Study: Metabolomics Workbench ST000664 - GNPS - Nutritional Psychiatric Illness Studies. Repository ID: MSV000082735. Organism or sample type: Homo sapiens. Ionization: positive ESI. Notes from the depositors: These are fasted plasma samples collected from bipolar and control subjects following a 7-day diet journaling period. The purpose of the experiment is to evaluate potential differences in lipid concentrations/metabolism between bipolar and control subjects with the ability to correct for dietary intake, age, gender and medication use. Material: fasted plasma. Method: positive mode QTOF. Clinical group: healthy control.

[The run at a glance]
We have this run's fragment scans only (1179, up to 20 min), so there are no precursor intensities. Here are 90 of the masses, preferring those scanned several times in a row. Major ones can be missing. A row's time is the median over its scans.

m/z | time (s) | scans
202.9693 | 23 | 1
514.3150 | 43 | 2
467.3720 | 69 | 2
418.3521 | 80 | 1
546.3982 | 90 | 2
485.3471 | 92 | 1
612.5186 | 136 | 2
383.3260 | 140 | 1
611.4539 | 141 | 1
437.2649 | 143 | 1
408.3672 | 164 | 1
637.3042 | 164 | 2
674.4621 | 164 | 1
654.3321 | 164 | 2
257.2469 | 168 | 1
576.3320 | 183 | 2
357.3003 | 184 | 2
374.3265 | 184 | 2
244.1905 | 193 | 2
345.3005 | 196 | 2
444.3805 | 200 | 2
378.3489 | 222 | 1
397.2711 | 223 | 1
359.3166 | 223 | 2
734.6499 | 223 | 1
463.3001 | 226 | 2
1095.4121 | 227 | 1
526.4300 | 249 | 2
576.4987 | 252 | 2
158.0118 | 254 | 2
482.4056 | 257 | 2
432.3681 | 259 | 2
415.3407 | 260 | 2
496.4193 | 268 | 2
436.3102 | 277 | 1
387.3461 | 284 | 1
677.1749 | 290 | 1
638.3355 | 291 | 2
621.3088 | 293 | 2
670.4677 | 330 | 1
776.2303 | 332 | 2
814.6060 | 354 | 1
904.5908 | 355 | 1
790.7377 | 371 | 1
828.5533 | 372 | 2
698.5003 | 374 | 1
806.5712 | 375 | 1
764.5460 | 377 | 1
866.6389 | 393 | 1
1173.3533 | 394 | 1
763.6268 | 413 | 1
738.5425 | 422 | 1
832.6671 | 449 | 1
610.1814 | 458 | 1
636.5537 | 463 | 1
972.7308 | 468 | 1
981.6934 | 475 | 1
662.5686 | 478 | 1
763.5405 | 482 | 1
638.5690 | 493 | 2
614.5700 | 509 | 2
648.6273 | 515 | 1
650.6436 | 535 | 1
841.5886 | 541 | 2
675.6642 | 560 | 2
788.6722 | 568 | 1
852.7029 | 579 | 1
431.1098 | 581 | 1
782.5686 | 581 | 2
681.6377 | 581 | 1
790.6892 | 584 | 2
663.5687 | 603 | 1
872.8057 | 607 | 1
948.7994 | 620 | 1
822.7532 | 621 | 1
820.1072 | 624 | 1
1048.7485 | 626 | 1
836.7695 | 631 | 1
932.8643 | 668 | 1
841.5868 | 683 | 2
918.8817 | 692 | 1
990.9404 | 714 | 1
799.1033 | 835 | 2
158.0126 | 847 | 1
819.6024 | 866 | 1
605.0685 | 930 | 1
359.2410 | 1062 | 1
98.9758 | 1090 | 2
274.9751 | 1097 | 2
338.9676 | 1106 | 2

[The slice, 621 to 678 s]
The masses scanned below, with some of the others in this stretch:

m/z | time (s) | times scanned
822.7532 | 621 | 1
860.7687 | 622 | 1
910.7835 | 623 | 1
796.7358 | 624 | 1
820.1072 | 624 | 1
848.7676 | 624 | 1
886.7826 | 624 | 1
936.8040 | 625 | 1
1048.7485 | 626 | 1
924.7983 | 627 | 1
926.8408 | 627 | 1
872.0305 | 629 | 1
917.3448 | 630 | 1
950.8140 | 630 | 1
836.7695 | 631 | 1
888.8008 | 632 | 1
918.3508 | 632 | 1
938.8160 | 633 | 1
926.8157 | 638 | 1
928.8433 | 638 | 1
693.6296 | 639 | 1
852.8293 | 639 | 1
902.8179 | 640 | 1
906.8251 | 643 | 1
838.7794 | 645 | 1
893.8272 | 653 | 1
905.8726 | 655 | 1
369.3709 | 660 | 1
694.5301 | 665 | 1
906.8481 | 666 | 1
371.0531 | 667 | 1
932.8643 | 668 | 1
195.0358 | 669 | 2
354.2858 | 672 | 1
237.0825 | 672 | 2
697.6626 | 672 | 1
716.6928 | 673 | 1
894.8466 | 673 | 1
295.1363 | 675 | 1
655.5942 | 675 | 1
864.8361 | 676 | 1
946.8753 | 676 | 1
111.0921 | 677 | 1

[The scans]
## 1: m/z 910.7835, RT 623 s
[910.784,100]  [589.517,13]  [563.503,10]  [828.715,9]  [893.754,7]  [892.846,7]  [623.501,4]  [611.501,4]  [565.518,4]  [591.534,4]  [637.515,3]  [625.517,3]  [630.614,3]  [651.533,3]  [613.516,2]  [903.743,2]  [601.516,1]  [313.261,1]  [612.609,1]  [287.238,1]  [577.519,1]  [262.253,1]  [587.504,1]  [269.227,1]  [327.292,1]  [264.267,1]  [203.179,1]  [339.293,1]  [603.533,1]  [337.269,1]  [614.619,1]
triacylglycerol; TG 55:6; C58H100O6; [M+NH4]+. Only the total of carbons and double bonds is known.
Peaks:
- 910.784: C58H104NO6+ (precursor)
- 893.754: C58H101O6+ (NH3 lost)
- 828.715: C53H96O6+•
- 651.533: C43H71O4+
- 630.614: C46H78+•
- 625.517: C41H69O4+
- 623.501: C41H67O4+
- 613.516: C40H69O4+
- 612.609: C42H78NO+
- 611.501: C40H67O4+
- 603.533: C39H71O4+
- 601.516: C39H69O4+
- 591.534: C38H71O4+
- 589.517: C38H69O4+
- 587.504: C38H67O4+
- 577.519: C37H69O4+
- 565.518: C36H69O4+
- 563.503: C36H67O4+
- 327.292: C20H39O3+
- 287.238: C20H31O+
- 269.227: C20H29+
- 264.267: C18H34N+
- 262.253: C18H32N+
- 203.179: C15H23+

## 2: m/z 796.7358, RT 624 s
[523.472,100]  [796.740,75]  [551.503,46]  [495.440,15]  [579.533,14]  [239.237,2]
triacylglycerol; TG 46:0; C49H94O6; [M+NH4]+. Sum composition; the individual chains are not resolved.
Peaks:
- 796.740: C49H98NO6+ (precursor)
- 579.533: C37H71O4+
- 551.503: C35H67O4+
- 523.472: C33H63O4+
- 495.440: C31H59O4+

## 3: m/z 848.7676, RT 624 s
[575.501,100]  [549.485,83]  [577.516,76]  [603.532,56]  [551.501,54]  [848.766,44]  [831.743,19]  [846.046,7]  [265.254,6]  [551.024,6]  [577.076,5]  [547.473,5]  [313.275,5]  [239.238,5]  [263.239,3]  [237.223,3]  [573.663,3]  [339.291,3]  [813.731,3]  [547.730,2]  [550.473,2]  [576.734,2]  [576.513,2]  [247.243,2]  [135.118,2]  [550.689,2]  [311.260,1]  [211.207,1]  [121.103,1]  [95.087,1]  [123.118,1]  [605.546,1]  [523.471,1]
Level 3: TG 50:2 | C53H98O6 | [M+NH4]+. Sum composition; the individual chains are not resolved.
Peaks:
- 848.766: C53H102NO6+ (precursor)
- 831.743: C53H99O6+ (NH3 lost)
- 603.532: C39H71O4+
- 577.516: C37H69O4+
- 575.501: C37H67O4+
- 551.501: C35H67O4+
- 549.485: C35H65O4+
- 547.473: C35H63O4+
- 313.275: C19H37O3+
- 265.254: C18H33O+
- 239.238: C16H31O+

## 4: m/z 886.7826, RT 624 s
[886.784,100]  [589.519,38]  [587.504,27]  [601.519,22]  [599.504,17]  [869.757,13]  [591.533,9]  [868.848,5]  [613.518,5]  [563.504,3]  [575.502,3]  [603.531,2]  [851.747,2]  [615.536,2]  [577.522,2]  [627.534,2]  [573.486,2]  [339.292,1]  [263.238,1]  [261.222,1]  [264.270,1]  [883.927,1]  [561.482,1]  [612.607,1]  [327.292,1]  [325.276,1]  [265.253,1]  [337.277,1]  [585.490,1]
Lipid: TG 53:4 (C56H100O6, [M+NH4]+). Only the total of carbons and double bonds is known.
Peaks:
- 886.784: C56H104NO6+ (precursor)
- 869.757: C56H101O6+ (NH3 lost)
- 851.747: C56H99O5+ (H2O + NH3 lost)
- 627.534: C41H71O4+
- 615.536: C40H71O4+
- 613.518: C40H69O4+
- 603.531: C39H71O4+
- 601.519: C39H69O4+
- 599.504: C39H67O4+
- 591.533: C38H71O4+
- 589.519: C38H69O4+
- 587.504: C38H67O4+
- 577.522: C37H69O4+
- 575.502: C37H67O4+
- 573.486: C37H65O4+
- 563.504: C36H67O4+

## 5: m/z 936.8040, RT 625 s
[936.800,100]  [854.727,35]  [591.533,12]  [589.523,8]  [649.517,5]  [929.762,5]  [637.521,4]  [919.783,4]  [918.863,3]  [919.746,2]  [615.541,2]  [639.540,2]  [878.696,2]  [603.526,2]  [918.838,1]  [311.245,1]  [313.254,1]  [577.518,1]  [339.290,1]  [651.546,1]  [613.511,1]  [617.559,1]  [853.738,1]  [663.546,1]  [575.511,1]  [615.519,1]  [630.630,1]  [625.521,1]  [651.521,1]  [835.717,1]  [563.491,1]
Composition C60H106NO6+; not identified further. Likely class: Glycerolipids. This scan alone may not settle the call.
Peaks:
- 936.800: C60H106NO6+ (precursor)
- 854.727: C54H96NO6+ (C6H10 lost)
- 649.517: C43H69O4+
- 639.540: C42H71O4+
- 637.521: C42H69O4+
- 591.533: C38H71O4+

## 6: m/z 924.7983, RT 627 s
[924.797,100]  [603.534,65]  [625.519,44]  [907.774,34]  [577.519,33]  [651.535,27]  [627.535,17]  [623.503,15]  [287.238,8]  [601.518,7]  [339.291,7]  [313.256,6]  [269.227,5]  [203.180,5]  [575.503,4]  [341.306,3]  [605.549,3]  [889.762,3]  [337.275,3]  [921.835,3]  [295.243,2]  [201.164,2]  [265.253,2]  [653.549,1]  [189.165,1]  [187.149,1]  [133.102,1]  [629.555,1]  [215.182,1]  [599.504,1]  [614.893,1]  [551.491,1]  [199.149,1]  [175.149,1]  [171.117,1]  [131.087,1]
[M+NH4]+ of TG 56:6, C59H102O6 (rule-based lipid annotation).
Peaks:
- 924.797: C59H106NO6+ (precursor)
- 907.774: C59H103O6+ (NH3 lost)
- 889.762: C59H101O5+ (H2O + NH3 lost)
- 651.535: C43H71O4+
- 627.535: C41H71O4+
- 625.519: C41H69O4+
- 623.503: C41H67O4+
- 605.549: C39H73O4+
- 603.534: C39H71O4+
- 601.518: C39H69O4+
- 577.519: C37H69O4+
- 575.503: C37H67O4+
- 341.306: C21H41O3+
- 339.291: C21H39O3+
- 337.275: C21H37O3+
- 287.238: C20H31O+
- 269.227: C20H29+
- 203.180: C15H23+

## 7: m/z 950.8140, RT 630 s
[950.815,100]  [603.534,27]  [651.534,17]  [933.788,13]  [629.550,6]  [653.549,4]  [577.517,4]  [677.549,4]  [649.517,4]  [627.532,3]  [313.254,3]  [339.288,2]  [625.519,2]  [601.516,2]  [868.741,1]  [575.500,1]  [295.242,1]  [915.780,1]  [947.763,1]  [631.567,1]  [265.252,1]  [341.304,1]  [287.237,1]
[M+NH4]+ of TG 58:7, C61H104O6 (rule-based lipid annotation). Sum composition; the individual chains are not resolved.
Peaks:
- 950.815: C61H108NO6+ (precursor)
- 933.788: C61H105O6+ (NH3 lost)
- 868.741: C55H98NO6+ (C6H10 lost)
- 677.549: C45H73O4+
- 653.549: C43H73O4+
- 651.534: C43H71O4+
- 649.517: C43H69O4+
- 629.550: C41H73O4+
- 627.532: C41H71O4+
- 625.519: C41H69O4+
- 603.534: C39H71O4+
- 601.516: C39H69O4+
- 577.517: C37H69O4+
- 339.288: C21H39O3+
- 313.254: C22H33O+

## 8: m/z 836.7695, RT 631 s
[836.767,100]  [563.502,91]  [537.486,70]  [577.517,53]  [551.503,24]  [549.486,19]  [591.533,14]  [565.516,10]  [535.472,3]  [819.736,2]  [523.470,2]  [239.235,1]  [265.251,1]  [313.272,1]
Lipid: TG 49:1 (C52H98O6, [M+NH4]+). Sum composition; the individual chains are not resolved.
Peaks:
- 836.767: C52H102NO6+ (precursor)
- 591.533: C38H71O4+
- 577.517: C37H69O4+
- 565.516: C36H69O4+
- 563.502: C36H67O4+
- 551.503: C35H67O4+
- 549.486: C35H65O4+
- 537.486: C34H65O4+

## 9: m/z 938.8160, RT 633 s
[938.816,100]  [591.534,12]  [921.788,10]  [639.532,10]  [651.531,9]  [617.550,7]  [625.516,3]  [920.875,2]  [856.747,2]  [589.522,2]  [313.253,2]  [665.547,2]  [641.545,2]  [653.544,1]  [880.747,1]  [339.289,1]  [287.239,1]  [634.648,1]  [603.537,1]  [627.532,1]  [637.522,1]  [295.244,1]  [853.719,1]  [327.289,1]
triacylglycerol; TG 57:6; C60H104O6; [M+NH4]+.
Peaks:
- 938.816: C60H108NO6+ (precursor)
- 921.788: C60H105O6+ (NH3 lost)
- 856.747: C55H100O6+•
- 665.547: C44H73O4+
- 651.531: C43H71O4+
- 639.532: C42H71O4+
- 637.522: C42H69O4+
- 634.648: C42H84NO2+
- 627.532: C41H71O4+
- 625.516: C41H69O4+
- 617.550: C40H73O4+
- 603.537: C39H71O4+
- 591.534: C38H71O4+
- 339.289: C21H39O3+
- 327.289: C20H39O3+
- 313.253: C22H33O+
- 295.244: C22H31+
- 287.239: C20H31O+

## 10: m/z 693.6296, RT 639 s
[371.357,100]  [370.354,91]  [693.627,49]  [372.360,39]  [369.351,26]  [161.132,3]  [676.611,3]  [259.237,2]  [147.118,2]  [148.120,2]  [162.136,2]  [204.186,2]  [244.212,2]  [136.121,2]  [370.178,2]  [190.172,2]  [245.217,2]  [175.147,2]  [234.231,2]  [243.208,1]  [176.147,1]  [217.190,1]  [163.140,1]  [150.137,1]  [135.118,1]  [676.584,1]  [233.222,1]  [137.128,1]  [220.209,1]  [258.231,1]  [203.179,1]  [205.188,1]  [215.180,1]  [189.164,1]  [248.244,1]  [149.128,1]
Ranked ion formulas (unconfirmed): C46H81N2O2+, score 0.11.

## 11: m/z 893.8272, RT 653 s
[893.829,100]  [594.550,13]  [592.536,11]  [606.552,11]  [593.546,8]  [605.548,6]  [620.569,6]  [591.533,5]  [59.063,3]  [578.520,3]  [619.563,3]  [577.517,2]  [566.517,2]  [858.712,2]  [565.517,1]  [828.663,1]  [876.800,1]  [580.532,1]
Tentative composition C56H110NO6+. The selected precursor is its M+1 isotope peak.

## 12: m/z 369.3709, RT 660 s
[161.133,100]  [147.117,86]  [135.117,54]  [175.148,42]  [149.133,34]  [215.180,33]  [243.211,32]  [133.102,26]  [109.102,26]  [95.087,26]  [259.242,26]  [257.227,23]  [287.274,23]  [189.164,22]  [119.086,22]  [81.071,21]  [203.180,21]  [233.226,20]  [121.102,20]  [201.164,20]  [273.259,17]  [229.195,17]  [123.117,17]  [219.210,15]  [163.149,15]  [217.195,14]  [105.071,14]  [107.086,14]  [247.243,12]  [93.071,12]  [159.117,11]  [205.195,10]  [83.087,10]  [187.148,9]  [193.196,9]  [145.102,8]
By mass alone: 163.149 C12H19+, 161.133 C12H17+, 159.117 C12H15+, 149.133 C11H17+, 147.117 C11H15+, 145.102 C11H13+, 135.117 C10H15+, 133.102 C10H13+, 123.117 C9H15+, 121.102 C9H13+, 119.086 C9H11+, 109.102 C8H13+, 107.086 C8H11+, 105.071 C8H9+, 95.087 C7H11+, 93.071 C7H9+. Ranked ion formulas (unconfirmed): C24H49O2+, score 0.50.

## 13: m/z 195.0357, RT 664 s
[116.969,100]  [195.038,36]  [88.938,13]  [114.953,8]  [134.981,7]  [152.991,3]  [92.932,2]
Likely inorganic or metal-containing ion.

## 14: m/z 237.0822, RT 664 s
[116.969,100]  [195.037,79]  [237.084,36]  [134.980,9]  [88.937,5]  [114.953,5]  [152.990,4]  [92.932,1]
Likely inorganic or metal-containing ion.

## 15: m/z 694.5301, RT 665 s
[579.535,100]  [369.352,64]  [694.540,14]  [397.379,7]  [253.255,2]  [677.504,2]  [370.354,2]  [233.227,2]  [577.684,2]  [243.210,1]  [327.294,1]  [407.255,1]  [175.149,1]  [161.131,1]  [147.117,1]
Tentative composition C37H77NO8P+.

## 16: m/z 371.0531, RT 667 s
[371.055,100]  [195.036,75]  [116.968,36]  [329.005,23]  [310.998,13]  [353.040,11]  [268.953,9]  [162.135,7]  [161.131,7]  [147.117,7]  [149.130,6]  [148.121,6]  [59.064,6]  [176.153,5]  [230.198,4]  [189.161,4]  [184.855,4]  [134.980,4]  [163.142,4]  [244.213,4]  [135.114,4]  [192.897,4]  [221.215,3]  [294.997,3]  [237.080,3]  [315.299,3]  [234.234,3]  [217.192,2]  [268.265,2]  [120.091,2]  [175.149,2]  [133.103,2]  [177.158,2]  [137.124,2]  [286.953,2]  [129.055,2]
Likely metal adduct ion. This scan alone may not settle the call.

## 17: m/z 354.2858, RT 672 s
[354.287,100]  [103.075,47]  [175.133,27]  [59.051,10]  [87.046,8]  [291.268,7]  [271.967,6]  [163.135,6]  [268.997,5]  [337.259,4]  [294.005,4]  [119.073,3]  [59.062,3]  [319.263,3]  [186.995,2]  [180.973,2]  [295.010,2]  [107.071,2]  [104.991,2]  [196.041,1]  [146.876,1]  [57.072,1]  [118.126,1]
No annotation.

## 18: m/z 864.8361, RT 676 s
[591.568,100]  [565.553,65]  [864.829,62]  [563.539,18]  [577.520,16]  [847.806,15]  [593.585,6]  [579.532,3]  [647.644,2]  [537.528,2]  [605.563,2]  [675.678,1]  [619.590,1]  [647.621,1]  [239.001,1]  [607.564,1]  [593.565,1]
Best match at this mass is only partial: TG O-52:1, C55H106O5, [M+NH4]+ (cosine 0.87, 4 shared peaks).

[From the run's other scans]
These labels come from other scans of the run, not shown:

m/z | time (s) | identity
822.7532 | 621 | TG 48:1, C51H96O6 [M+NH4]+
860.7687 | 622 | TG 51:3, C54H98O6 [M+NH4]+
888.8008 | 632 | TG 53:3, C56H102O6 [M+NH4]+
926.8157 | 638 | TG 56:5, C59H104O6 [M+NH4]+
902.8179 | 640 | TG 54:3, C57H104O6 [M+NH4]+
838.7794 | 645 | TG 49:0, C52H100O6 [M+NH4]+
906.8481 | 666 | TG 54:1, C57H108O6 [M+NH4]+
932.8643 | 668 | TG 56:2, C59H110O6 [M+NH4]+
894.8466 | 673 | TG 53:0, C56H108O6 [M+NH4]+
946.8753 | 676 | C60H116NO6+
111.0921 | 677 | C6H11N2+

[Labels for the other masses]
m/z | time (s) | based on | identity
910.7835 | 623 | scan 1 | TG 55:6, C58H100O6 [M+NH4]+
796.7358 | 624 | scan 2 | TG 46:0, C49H94O6 [M+NH4]+
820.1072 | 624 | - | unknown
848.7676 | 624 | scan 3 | TG 50:2, C53H98O6 [M+NH4]+
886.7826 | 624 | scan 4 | TG 53:4, C56H100O6 [M+NH4]+
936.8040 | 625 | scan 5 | probably C60H106NO6+
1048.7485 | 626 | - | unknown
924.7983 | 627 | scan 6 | TG 56:6, C59H102O6 [M+NH4]+
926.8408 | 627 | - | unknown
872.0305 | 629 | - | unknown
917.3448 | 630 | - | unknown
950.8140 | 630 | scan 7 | TG 58:7, C61H104O6 [M+NH4]+
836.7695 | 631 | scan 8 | TG 49:1, C52H98O6 [M+NH4]+
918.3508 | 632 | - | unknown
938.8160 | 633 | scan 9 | TG 57:6, C60H104O6 [M+NH4]+
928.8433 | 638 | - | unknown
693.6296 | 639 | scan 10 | unknown
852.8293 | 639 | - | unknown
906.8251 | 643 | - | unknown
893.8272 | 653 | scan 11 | perhaps an isotope peak of C56H110NO6+
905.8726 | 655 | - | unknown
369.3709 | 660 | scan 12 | unknown
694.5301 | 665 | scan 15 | tentatively C37H77NO8P+
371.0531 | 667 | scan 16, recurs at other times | probably a metal adduct ion (perhaps background, or a peak's tail)
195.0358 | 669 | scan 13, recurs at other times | probably an inorganic or metal-containing ion (perhaps background, or a peak's tail)
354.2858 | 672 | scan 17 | unknown
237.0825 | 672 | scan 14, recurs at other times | probably an inorganic or metal-containing ion (perhaps background, or a peak's tail)
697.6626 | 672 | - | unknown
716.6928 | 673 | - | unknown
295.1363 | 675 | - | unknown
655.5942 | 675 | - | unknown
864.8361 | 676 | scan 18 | unknown